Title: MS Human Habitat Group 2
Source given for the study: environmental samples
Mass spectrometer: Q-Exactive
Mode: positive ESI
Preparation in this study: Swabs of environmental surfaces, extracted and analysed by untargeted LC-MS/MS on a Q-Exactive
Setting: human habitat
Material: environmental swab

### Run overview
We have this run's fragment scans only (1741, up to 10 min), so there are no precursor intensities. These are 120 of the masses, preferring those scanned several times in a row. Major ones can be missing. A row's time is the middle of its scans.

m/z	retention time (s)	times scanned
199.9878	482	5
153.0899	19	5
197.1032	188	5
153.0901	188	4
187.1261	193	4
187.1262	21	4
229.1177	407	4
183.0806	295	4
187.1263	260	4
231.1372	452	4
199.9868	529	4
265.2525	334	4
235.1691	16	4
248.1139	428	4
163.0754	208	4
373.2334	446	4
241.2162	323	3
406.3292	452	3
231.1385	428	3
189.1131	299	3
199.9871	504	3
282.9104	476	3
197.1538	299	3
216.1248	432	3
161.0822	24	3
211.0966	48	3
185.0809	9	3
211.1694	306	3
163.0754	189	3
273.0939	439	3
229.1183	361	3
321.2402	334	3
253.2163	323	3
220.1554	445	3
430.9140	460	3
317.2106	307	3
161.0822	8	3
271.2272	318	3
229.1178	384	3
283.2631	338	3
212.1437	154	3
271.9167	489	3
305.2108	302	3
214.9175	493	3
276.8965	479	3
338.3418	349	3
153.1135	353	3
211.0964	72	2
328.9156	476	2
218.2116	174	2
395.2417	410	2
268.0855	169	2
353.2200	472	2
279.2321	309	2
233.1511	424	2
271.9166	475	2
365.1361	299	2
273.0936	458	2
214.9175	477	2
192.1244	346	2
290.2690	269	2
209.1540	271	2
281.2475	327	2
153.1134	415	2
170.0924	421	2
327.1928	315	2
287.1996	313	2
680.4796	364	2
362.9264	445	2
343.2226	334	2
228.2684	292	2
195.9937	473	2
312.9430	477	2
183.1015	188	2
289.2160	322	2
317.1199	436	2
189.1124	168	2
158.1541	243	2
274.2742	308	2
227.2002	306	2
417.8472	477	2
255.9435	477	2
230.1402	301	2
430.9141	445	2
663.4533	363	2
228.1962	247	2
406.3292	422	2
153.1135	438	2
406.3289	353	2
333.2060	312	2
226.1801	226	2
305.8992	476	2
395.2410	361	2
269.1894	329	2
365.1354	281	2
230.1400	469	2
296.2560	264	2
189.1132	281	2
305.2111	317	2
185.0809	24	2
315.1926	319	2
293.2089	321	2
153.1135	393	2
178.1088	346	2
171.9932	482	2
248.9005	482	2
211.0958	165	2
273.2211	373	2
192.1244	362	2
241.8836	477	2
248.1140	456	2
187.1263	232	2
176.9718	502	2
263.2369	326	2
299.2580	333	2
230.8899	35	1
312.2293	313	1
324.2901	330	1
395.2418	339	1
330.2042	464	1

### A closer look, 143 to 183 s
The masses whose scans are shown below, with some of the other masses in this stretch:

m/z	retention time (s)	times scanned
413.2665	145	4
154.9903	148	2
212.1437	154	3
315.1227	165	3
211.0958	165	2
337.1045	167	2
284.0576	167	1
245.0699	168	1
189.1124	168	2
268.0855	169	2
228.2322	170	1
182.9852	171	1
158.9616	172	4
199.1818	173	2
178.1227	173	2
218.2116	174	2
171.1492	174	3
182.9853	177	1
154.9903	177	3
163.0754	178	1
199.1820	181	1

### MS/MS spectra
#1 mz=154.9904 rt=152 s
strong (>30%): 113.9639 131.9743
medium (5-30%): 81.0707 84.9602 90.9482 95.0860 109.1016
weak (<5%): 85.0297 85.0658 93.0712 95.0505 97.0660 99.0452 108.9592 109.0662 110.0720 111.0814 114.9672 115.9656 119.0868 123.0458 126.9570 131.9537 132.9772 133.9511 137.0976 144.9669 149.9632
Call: Probably not a sample metabolite as such: iron adduct ion, FeC4H7N2O+.

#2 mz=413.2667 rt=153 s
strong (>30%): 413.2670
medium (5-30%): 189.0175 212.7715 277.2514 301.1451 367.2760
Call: Composition C24H38NaO4+; not identified further.

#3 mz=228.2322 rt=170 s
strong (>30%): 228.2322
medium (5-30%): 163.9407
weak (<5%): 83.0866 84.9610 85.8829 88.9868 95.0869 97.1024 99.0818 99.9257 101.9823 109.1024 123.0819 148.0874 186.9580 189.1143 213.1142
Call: Ion formula probably C14H30NO+.

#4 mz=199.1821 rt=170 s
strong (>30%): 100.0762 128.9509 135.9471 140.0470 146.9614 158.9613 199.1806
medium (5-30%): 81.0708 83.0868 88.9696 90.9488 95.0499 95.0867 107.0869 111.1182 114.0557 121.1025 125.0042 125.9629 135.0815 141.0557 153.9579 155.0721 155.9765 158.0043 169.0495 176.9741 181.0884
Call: Fragments with one fitting formula: 100.0762 C5H10NO+, 81.0708 C6H9+.

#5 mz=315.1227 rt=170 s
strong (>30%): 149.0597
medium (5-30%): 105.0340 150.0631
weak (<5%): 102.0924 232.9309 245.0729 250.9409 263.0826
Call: [M+H]+ of C18H18O5; probably Diethylene glycol dibenzoate, O=C(OCCOCCOC(=O)c1ccccc1)c1ccccc1 or a near isomer.
Ranked candidates for C18H18O5 [M+H]+: 42% Diethylene glycol dibenzoate, O=C(OCCOCCOC(=O)c1ccccc1)c1ccccc1 | 58% something else
Annotated peaks: 105.0340 C7H5O+ | 149.0597 C9H9O2+ (loss of C9H10O3)

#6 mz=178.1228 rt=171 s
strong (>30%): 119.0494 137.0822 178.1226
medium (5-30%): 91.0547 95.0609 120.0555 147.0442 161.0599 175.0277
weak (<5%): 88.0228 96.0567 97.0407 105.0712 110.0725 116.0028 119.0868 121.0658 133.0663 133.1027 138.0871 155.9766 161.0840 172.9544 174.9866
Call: Composition C11H16NO+; not identified further. This scan alone may not settle the call.

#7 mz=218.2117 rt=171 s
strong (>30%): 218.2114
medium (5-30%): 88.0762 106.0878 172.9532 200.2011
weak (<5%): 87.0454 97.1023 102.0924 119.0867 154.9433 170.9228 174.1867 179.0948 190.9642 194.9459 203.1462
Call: Composition C12H28NO2+; not identified further.

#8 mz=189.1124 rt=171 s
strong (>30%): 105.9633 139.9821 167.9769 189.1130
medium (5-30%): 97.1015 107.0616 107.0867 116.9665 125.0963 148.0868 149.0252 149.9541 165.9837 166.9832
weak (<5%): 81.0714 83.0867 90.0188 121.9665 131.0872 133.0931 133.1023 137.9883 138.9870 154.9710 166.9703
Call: Ion formula probably C9H17O4+. Much of the strong signal is not assigned to this ion.

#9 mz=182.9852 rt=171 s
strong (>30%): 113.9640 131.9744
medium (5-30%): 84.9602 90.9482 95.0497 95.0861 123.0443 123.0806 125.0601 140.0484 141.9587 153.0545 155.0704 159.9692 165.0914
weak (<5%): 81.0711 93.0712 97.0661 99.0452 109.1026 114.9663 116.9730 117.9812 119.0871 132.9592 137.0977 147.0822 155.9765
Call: Probably not a sample metabolite as such: iron adduct ion, FeC5H7N2O2+.

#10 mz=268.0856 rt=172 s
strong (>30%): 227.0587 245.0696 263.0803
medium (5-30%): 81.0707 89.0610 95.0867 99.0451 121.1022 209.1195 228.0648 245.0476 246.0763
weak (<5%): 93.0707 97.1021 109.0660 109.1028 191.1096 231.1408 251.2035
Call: Fragments with one fitting formula: 121.1022 C9H13+, 99.0451 C5H7O2+, 81.0707 C6H9+.

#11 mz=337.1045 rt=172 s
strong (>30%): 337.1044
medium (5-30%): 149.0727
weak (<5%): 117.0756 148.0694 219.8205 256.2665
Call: Composition C18H18NaO5+; not identified further. Another ion of the same compound would help confirm this.

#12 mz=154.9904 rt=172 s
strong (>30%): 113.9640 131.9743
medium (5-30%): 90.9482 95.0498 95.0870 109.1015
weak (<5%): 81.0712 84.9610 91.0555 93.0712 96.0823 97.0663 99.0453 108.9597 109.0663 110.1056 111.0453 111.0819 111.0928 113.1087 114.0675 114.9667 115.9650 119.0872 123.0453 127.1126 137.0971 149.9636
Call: Probably not a sample metabolite as such: iron adduct ion, FeC4H7N2O+.

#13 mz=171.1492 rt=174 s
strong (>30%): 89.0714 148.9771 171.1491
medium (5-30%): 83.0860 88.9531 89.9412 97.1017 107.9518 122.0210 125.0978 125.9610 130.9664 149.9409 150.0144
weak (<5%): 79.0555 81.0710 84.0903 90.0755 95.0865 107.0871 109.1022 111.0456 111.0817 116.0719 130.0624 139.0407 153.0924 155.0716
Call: Ion formula probably C9H19N2O+.

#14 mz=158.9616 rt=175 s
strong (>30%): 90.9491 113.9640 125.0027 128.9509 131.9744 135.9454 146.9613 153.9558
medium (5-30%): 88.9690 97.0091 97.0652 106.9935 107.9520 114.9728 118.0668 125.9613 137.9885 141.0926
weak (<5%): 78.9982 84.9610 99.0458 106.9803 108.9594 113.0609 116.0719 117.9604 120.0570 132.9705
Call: Likely salt cluster ion.

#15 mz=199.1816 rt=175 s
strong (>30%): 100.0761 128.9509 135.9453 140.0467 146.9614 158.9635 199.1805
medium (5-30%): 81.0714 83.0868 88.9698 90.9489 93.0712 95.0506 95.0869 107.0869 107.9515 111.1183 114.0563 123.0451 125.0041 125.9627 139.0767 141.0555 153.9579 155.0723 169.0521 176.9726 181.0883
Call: Fragments with one fitting formula: 100.0761 C5H10NO+.

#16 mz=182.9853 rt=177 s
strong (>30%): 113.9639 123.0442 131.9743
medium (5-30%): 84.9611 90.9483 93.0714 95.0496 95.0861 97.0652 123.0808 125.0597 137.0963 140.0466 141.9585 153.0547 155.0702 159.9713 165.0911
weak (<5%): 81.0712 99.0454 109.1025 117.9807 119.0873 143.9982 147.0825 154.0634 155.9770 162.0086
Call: Probably not a sample metabolite as such: iron adduct ion, FeC5H7N2O2+.

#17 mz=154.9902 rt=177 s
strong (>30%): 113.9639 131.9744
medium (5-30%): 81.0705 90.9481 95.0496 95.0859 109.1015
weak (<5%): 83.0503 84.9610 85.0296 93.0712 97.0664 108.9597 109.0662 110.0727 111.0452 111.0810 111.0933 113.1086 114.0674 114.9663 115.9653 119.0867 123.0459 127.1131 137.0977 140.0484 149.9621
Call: Probably not a sample metabolite as such: iron adduct ion, FeC4H7N2O+.

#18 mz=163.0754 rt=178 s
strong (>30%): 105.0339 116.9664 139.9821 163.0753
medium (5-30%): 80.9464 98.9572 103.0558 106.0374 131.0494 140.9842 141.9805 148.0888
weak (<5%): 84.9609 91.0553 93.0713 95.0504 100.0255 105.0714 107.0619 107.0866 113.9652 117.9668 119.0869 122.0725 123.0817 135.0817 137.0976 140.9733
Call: Composition C10H11O2+; not identified further. Much of the strong signal is not assigned to this ion.

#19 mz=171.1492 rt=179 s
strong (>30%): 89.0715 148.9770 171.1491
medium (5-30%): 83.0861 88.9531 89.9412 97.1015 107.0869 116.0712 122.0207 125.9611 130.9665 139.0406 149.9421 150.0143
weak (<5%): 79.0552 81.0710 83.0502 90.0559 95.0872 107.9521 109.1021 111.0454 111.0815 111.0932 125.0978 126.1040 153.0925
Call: Likely formula C9H18N2O ([M+H]+, ion C9H19N2O+).
Ranked candidates for C9H18N2O [M+H]+: 13% 1-Cyclohexyl-3-ethylurea, CCNC(=O)NC1CCCCC1 | 87% something else
Annotated peaks: 79.0552 C6H7+ | 81.0710 C6H9+ (loss of C3H10N2O) | 83.0861 C6H11+ (loss of C3H8N2O) | 89.0715 C3H9N2O+ (loss of C6H10) | 97.1015 C7H13+ (loss of C2H6N2O) | 107.0869 C8H11+ | 171.1491 C9H19N2O+ (precursor)

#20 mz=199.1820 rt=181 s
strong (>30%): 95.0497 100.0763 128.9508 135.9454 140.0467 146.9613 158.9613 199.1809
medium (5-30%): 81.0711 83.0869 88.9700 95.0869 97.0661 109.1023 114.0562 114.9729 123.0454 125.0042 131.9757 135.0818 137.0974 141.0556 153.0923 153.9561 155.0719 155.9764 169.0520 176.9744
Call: Fragments with one fitting formula: 109.1023 C8H13+, 100.0763 C5H10NO+.

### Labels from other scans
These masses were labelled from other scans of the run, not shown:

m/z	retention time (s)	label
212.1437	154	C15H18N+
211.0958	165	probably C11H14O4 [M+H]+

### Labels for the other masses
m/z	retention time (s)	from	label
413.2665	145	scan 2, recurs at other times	probably C24H38NaO4+ (perhaps background, or a peak's tail)
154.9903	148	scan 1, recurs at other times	probably an iron adduct ion (perhaps background, or a peak's tail)
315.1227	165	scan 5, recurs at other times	likely Diethylene glycol dibenzoate or an isomer, C18H18O5 [M+H]+, usually a lab contaminant (perhaps background, or a peak's tail)
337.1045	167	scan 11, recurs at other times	probably C18H18NaO5+ (perhaps background, or a peak's tail)
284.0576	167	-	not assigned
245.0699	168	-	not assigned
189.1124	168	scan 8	tentatively C9H17O4+ (the spectrum may be mixed)
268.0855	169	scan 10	not assigned
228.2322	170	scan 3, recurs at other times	tentatively C14H30NO+ (perhaps background, or a peak's tail)
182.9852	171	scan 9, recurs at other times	probably an iron adduct ion (perhaps background, or a peak's tail)
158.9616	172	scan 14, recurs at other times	probably a salt cluster ion (perhaps background, or a peak's tail)
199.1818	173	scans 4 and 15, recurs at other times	not assigned (perhaps background, or a peak's tail)
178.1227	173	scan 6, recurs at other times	probably C11H16NO+ (perhaps background, or a peak's tail)
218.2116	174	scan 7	probably C12H28NO2+
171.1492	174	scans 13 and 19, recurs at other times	probably C9H18N2O [M+H]+ (perhaps background, or a peak's tail)
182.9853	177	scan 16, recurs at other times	probably an iron adduct ion (perhaps background, or a peak's tail)
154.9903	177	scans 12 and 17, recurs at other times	probably an iron adduct ion (perhaps background, or a peak's tail)
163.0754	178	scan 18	probably C10H11O2+ (the spectrum may be mixed)
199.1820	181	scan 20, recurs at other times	not assigned (perhaps background, or a peak's tail)